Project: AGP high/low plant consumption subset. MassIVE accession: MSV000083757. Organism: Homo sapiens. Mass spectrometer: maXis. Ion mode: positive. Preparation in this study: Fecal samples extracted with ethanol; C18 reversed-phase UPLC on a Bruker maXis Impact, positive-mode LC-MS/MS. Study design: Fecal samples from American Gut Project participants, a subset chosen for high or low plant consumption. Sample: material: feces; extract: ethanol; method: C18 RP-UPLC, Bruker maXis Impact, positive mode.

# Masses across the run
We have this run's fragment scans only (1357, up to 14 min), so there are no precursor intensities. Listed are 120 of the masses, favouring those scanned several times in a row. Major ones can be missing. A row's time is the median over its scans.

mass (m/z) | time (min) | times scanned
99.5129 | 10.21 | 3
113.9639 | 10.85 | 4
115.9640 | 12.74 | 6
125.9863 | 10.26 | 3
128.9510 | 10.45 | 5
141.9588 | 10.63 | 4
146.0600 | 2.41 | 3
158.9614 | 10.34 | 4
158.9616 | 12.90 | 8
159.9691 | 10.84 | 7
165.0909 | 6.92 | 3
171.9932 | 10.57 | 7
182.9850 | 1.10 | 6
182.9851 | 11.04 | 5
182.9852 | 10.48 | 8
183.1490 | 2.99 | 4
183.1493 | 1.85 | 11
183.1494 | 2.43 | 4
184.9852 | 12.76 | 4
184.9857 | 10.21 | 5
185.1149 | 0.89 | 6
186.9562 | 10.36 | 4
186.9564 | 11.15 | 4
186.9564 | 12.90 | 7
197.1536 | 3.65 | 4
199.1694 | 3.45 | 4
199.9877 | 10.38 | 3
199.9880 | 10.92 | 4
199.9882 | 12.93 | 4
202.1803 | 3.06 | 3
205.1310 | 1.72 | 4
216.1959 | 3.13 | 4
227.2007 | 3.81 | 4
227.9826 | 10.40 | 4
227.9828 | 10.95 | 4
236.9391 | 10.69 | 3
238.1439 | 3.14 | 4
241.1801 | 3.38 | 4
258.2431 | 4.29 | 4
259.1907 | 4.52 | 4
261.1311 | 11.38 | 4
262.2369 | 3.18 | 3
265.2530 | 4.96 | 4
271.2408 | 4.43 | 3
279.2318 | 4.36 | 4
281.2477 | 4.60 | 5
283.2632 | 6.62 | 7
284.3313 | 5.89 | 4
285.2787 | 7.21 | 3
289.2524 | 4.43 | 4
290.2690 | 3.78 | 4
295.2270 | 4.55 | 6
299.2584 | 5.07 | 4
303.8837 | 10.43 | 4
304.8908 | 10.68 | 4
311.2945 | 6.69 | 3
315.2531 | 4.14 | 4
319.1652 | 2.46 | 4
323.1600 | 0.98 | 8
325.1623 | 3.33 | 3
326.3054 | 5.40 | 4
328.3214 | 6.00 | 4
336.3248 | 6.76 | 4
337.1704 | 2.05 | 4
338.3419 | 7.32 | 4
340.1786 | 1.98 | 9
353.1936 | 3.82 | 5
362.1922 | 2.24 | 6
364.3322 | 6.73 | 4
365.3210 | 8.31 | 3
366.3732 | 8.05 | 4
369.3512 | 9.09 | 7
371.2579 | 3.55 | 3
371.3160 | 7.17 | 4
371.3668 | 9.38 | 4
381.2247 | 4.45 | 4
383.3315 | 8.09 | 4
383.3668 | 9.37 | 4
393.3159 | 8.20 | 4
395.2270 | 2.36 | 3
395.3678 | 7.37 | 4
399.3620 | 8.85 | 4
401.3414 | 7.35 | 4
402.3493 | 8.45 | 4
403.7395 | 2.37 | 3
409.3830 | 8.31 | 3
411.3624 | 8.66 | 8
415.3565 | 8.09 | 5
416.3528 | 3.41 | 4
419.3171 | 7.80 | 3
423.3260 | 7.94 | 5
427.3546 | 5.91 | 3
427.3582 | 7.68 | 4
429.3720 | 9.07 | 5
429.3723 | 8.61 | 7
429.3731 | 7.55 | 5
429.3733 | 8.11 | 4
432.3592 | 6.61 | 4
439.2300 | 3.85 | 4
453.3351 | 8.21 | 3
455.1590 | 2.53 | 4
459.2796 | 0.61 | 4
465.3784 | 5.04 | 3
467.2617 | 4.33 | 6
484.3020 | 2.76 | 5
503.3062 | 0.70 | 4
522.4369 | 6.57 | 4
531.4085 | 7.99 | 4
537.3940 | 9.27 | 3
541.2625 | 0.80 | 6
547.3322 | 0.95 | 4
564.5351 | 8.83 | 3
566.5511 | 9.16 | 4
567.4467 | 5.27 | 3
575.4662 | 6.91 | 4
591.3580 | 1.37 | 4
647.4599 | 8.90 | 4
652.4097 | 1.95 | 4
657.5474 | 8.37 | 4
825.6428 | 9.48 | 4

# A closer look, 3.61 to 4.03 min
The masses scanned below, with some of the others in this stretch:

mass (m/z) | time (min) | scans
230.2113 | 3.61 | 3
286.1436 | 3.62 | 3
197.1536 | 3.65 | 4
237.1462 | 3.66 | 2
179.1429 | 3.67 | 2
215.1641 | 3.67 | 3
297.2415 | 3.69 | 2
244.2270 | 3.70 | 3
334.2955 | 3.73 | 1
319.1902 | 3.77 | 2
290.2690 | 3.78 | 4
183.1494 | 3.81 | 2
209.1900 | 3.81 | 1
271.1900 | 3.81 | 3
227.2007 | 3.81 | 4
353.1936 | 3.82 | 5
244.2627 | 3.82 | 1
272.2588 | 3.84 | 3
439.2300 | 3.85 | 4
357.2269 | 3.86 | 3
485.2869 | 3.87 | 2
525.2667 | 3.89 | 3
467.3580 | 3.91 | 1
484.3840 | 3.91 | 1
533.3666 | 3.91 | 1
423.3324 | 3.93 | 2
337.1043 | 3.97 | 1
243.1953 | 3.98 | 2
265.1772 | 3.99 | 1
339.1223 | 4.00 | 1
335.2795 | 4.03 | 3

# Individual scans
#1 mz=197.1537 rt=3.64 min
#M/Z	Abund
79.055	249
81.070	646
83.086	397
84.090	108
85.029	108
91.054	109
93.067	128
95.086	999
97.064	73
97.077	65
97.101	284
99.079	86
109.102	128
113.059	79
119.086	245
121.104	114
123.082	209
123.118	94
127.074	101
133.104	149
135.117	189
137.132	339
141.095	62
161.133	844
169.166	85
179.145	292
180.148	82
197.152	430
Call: Ion formula C12H21O2+; adduct and structure open.
Peak assignments:
m/z 197.152 C12H21O2+ precursor
m/z 161.133 C12H17+ (2 H2O lost)
m/z 137.132 C10H17+ (C2H4O2 lost)
m/z 135.117 C10H15+ (C2H6O2 lost)
m/z 123.118 C9H15+ (C3H6O2 lost)
m/z 119.086 C9H11+
m/z 113.059 C6H9O2+ (C6H12 lost)
m/z 109.102 C8H13+ (C4H8O2 lost)
m/z 97.101 C7H13+
m/z 97.064 C6H9O+
m/z 95.086 C7H11+
m/z 91.054 C7H7+
m/z 85.029 C4H5O2+
m/z 83.086 C6H11+
m/z 81.070 C6H9+
m/z 79.055 C6H7+

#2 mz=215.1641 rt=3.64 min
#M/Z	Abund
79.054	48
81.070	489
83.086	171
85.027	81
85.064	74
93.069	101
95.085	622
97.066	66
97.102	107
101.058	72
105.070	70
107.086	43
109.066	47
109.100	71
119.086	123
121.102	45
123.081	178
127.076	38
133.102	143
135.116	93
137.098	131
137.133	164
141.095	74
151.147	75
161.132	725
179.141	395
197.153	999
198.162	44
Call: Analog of 3-hydroxylauric acid (CCCCCCCCCC(O)CC(=O)O); mass difference -2.0157, -H2. That gives C12H22O3 ([M+H]+). Suggests two fewer hydrogens (one more ring or double bond). The formula is firmer than the structure.
Peak assignments:
m/z 197.153 C12H21O2+ (H2O lost)
m/z 161.132 C12H17+ (3 H2O lost)
m/z 137.133 C10H17+ (C2H6O3 lost)
m/z 135.116 C10H15+
m/z 133.102 C10H13+
m/z 127.076 C7H11O2+ (C5H12O lost)
m/z 121.102 C9H13+
m/z 119.086 C9H11+
m/z 109.100 C8H13+
m/z 107.086 C8H11+
m/z 105.070 C8H9+
m/z 97.102 C7H13+
m/z 95.085 C7H11+
m/z 85.064 C5H9O+
m/z 83.086 C6H11+
m/z 81.070 C6H9+
m/z 79.054 C6H7+

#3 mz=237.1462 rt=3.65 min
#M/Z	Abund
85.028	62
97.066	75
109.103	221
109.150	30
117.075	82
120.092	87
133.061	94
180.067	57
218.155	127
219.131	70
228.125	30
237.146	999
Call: Elutes with scan 2, and the two masses fit one molecule, C12H22O3, as [M+H]+ there and [M+Na]+ here. So this ion is probably C12H22NaO3+.

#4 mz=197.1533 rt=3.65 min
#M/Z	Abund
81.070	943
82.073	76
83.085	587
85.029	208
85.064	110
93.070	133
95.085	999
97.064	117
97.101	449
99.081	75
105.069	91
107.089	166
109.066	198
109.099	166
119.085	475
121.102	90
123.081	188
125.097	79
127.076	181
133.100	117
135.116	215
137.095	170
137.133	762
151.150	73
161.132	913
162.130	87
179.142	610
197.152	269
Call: Elutes with scan 2, and together they fit one molecule, C12H22O3, as [M+H]+ there and [M+H-H2O]+ here. So this ion is probably C12H21O2+.
Peak assignments:
m/z 197.152 C12H21O2+ precursor
m/z 161.132 C12H17+ (2 H2O lost)
m/z 137.133 C10H17+ (C2H4O2 lost)
m/z 127.076 C7H11O2+ (C5H10 lost)
m/z 125.097 C8H13O+ (C4H8O lost)
m/z 123.081 C8H11O+ (C4H10O lost)
m/z 121.102 C9H13+ (C3H8O2 lost)
m/z 119.085 C9H11+
m/z 105.069 C8H9+
m/z 99.081 C6H11O+ (C6H10O lost)
m/z 97.101 C7H13+
m/z 97.064 C6H9O+
m/z 95.085 C7H11+
m/z 93.070 C7H9+
m/z 85.064 C5H9O+
m/z 85.029 C4H5O2+
m/z 83.085 C6H11+
m/z 81.070 C6H9+

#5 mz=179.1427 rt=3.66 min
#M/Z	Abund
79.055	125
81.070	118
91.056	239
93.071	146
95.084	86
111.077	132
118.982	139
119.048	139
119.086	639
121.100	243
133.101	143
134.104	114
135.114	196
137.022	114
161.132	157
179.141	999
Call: Elutes with scan 2, and the two masses fit one molecule, C12H22O3, as [M+H]+ there and [M+H-2H2O]+ here. From this scan alone: Neutral losses: H2O to 161.132, C2H6O to 133.101. Small ions: 133.101 C10H13+, 119.086 C9H11+, 81.070 C6H9+, 79.055 C6H7+.

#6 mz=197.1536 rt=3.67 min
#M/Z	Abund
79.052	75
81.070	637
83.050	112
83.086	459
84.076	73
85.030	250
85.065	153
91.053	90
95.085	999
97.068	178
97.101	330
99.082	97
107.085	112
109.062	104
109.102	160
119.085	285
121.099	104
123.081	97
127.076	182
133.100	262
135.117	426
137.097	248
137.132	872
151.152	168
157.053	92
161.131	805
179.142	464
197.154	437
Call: Elutes with scan 2, and together they fit one molecule, C12H22O3, as [M+H]+ there and [M+H-H2O]+ here. So this ion is probably C12H21O2+.
Peak assignments:
m/z 197.154 C12H21O2+ precursor
m/z 137.132 C10H17+ (C2H4O2 lost)
m/z 135.117 C10H15+ (C2H6O2 lost)
m/z 127.076 C7H11O2+ (C5H10 lost)
m/z 123.081 C8H11O+ (C4H10O lost)
m/z 119.085 C9H11+
m/z 109.102 C8H13+ (C4H8O2 lost)
m/z 107.085 C8H11+ (C4H10O2 lost)
m/z 97.101 C7H13+
m/z 95.085 C7H11+
m/z 85.065 C5H9O+
m/z 83.086 C6H11+
m/z 83.050 C5H7O+
m/z 81.070 C6H9+

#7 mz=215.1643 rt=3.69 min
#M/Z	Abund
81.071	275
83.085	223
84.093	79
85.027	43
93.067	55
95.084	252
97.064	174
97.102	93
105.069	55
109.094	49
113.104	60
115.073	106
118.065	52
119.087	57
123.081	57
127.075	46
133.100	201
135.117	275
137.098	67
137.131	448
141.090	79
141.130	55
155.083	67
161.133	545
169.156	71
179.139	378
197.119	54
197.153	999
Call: Ion formula C12H23O3+; adduct and structure open. This ion alone may not settle the call.
Peak assignments:
m/z 197.153 C12H21O2+ (H2O lost)
m/z 161.133 C12H17+ (3 H2O lost)
m/z 135.117 C10H15+
m/z 127.075 C7H11O2+ (C5H12O lost)
m/z 105.069 C8H9+
m/z 97.102 C7H13+
m/z 97.064 C6H9O+
m/z 83.085 C6H11+
m/z 81.071 C6H9+

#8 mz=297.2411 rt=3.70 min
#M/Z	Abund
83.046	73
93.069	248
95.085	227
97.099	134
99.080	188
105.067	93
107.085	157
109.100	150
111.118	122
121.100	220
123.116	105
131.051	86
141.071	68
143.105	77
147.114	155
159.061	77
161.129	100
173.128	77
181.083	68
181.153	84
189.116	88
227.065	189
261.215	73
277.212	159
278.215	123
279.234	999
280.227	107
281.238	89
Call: Ion formula C18H33O3+; adduct and structure open. A better scan would help confirm this.

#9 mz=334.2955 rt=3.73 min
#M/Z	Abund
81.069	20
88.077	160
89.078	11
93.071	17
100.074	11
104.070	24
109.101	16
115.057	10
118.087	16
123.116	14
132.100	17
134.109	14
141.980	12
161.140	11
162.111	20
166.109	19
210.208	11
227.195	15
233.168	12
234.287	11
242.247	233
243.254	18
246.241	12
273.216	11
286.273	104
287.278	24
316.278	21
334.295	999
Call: Best ion formula, uncertain: C18H40NO4+. A better scan would help confirm this.
Peak assignments:
m/z 334.295 C18H40NO4+ precursor
m/z 286.273 C17H36NO2+ (CH4O2 lost)
m/z 242.247 C15H32NO+ (C3H8O3 lost)
m/z 123.116 C9H15+
m/z 118.087 C5H12NO2+
m/z 109.101 C8H13+
m/z 104.070 C4H10NO2+
m/z 81.069 C6H9+

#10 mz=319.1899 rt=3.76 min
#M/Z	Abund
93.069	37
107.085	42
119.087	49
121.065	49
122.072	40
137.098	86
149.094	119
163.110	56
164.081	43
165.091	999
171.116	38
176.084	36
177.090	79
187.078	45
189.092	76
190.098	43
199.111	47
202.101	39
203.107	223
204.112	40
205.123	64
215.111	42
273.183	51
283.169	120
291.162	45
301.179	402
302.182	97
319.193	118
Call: Likely formula C19H26O4 ([M+H]+, ion C19H27O4+).
Possible structures for C19H26O4 [M+H]+ (probability):
Cc1c(C)c2c(c(C)c1O)C=CC(C)(CCCC(C)C(=O)O)O2 (in silico), p=0.12
something else, p=0.88
Peak assignments:
m/z 319.193 C19H27O4+ precursor
m/z 301.179 C19H25O3+ (H2O lost)
m/z 283.169 C19H23O2+ (2 H2O lost)
m/z 205.123 C13H17O2+
m/z 203.107 C13H15O2+
m/z 199.111 C14H15O+
m/z 189.092 C12H13O2+
m/z 177.090 C11H13O2+
m/z 165.091 C10H13O2+
m/z 121.065 C8H9O+

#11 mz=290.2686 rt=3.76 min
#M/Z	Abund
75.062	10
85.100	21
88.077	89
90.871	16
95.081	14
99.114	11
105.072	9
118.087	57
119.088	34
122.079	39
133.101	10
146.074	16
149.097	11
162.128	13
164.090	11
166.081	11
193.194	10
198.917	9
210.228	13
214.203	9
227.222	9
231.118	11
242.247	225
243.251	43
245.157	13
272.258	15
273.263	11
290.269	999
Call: Likely formula C16H35NO3 ([M+H]+, ion C16H36NO3+).
Peak assignments:
m/z 290.269 C16H36NO3+ precursor
m/z 272.258 C16H34NO2+ (H2O lost)
m/z 242.247 C15H32NO+ (CH4O2 lost)
m/z 133.101 C10H13+
m/z 88.077 C4H10NO+
m/z 85.100 C6H13+

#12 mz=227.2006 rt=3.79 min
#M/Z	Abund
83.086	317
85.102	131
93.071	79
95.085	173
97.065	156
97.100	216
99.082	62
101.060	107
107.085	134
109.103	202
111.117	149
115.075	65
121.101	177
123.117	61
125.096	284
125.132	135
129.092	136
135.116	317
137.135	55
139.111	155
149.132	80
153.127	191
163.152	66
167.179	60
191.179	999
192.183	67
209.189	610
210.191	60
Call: [M+H]+ of C14H26O2; a weak lead is delta-Tetradecalactone, CCCCCCCCCC1CCCC(=O)O1 or something close to it.
Possible structures for C14H26O2 [M+H]+ (probability):
delta-Tetradecalactone, CCCCCCCCCC1CCCC(=O)O1, p=0.36
gamma-Tetradecalactone, CCCCCCCCCCC1CCC(=O)O1, p=0.07
8-heptyloxocan-2-one, CCCCCCCC1CCCCCC(=O)O1, p=0.04
something else, p=0.53
Peak assignments:
m/z 191.179 C14H23+ (2 H2O lost)
m/z 167.179 C12H23+ (C2H4O2 lost)
m/z 153.127 C10H17O+ (C4H10O lost)
m/z 149.132 C11H17+
m/z 139.111 C9H15O+ (C5H12O lost)
m/z 125.096 C8H13O+
m/z 123.117 C9H15+
m/z 121.101 C9H13+
m/z 115.075 C6H11O2+
m/z 111.117 C8H15+
m/z 107.085 C8H11+
m/z 101.060 C5H9O2+
m/z 97.100 C7H13+
m/z 97.065 C6H9O+
m/z 95.085 C7H11+
m/z 93.071 C7H9+
m/z 85.102 C6H13+
m/z 83.086 C6H11+

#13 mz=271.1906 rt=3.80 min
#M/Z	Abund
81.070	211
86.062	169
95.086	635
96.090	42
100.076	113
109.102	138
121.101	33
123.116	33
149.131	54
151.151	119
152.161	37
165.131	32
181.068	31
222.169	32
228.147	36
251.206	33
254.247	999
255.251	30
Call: Ion formula C15H27O4+; adduct and structure open. A better scan would help confirm this. Some main peaks are unassigned, so the spectrum may be mixed.

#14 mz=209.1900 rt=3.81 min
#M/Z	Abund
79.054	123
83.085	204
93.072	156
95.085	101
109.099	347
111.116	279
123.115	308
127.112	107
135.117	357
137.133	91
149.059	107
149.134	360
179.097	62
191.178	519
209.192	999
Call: Comes out with scan 12, and together they fit one molecule, C14H26O2, as [M+H]+ there and [M+H-H2O]+ here. Going by this scan only: Small ions: 137.133 C10H17+, 135.117 C10H15+, 127.112 C8H15O+, 111.116 C8H15+, 95.085 C7H11+, 83.085 C6H11+, 79.054 C6H7+.

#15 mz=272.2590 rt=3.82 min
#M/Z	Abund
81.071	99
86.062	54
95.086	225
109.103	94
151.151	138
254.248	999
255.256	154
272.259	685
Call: Ion formula C16H34NO2+; adduct and structure open.
Peak assignments:
m/z 272.259 C16H34NO2+ precursor
m/z 254.248 C16H32NO+ (H2O lost)
m/z 95.086 C7H11+
m/z 81.071 C6H9+

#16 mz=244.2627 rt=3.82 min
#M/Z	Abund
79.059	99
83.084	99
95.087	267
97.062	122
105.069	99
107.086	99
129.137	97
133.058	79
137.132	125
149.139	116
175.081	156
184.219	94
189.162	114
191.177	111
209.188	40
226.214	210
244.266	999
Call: Unknown.

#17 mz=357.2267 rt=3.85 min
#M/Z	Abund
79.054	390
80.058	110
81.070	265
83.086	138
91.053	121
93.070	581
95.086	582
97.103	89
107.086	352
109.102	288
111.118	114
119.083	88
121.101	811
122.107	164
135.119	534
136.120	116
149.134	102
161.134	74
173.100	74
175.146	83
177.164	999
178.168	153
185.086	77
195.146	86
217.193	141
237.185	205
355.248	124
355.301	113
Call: Likely formula C19H32O6 ([M+H]+, ion C19H33O6+).
Peak assignments:
m/z 237.185 C15H25O2+
m/z 177.164 C13H21+
m/z 121.101 C9H13+
m/z 109.102 C8H13+
m/z 107.086 C8H11+
m/z 95.086 C7H11+
m/z 93.070 C7H9+
m/z 83.086 C6H11+
m/z 81.070 C6H9+
m/z 79.054 C6H7+

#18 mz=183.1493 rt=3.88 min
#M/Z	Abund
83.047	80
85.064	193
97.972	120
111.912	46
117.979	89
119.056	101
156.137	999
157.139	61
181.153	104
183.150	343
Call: Ion formula C10H19N2O+; adduct and structure open. A better scan would help confirm this.

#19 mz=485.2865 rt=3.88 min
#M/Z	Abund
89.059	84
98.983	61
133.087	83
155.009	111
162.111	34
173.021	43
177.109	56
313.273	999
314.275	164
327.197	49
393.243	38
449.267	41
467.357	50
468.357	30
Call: Small ions: 89.059 C4H9O2+. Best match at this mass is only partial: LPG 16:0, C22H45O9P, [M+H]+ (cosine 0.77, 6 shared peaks).

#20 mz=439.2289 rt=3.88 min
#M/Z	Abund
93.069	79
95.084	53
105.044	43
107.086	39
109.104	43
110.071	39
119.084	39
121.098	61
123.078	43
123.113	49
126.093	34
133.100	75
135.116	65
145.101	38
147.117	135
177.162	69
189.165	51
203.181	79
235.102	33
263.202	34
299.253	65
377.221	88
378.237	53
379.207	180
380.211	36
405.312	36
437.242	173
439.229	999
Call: Ion formula C21H36NaO8+; adduct and structure open. A better scan would help confirm this.

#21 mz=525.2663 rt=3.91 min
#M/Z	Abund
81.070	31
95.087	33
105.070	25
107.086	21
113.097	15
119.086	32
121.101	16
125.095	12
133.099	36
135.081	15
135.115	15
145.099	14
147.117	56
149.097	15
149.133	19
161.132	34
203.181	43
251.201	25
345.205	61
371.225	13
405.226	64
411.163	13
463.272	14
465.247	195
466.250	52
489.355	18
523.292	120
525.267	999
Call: Neutral losses: C2H4O2 to 465.247, C6H12O6 to 345.205. Small ions: 161.132 C12H17+, 147.117 C11H15+, 135.081 C9H11O+, 121.101 C9H13+, 119.086 C9H11+, 113.097 C7H13O+, 107.086 C8H11+, 105.070 C8H9+, 81.070 C6H9+.

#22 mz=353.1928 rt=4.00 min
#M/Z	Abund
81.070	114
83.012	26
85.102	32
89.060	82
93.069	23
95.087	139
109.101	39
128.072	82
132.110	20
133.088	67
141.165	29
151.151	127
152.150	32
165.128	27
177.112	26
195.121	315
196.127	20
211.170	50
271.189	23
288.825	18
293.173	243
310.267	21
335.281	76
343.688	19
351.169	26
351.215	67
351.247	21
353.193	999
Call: Best ion formula, uncertain: C17H30NaO6+. A better scan would help confirm this.

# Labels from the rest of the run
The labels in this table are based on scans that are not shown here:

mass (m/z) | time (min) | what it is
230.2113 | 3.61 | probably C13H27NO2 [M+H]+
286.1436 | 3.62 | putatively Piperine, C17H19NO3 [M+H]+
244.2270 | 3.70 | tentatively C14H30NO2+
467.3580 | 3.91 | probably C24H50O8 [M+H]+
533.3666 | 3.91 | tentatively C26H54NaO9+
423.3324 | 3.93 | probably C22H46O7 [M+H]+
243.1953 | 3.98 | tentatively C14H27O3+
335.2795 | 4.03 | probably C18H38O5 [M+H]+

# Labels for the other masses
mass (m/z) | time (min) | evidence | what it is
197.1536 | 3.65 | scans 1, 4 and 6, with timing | probably [M+H-H2O]+ of the molecule that gives 215.1641 (C12H22O3)
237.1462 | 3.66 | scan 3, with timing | probably [M+Na]+ of the molecule that gives 215.1641 (C12H22O3)
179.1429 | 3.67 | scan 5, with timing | probably [M+H-2H2O]+ of the molecule that gives 215.1641 (C12H22O3)
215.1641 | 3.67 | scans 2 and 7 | probably C12H22O3 [M+H]+
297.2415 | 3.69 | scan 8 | probably C18H33O3+
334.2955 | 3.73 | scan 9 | tentatively C18H40NO4+
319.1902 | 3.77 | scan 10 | probably C19H26O4 [M+H]+
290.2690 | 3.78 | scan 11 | probably C16H35NO3 [M+H]+
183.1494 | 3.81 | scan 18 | probably C10H19N2O+
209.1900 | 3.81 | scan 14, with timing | probably [M+H-H2O]+ of the molecule that gives 227.2007 (tentatively delta-Tetradecalactone or an isomer)
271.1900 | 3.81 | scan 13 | probably C15H27O4+ (the spectrum may be mixed)
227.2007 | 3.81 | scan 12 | tentatively delta-Tetradecalactone or an isomer, C14H26O2 [M+H]+
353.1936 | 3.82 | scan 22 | tentatively C17H30NaO6+
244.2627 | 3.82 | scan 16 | not assigned
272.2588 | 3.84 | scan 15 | C16H34NO2+
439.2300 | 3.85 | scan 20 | probably C21H36NaO8+
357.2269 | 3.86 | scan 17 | probably C19H32O6 [M+H]+
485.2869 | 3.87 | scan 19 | not assigned
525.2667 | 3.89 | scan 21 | not assigned
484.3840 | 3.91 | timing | probably [M+NH4]+ of the molecule that gives 467.3580 (C24H50O8)
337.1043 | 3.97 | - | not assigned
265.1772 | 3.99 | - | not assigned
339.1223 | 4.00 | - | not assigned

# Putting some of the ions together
- At 3.67 min, 4 masses probably come from one molecule, C12H22O3: 215.1641 [M+H]+, 237.1462 [M+Na]+, 197.1536 [M+H-H2O]+ and 179.1429 [M+H-2H2O]+.
- At 3.81 min, 2 masses probably come from one molecule, tentatively delta-Tetradecalactone or an isomer (C14H26O2): 227.2007 [M+H]+ and 209.1900 [M+H-H2O]+.
- At 3.91 min, 2 masses probably come from one molecule, C24H50O8: 467.3580 [M+H]+ and 484.3840 [M+NH4]+.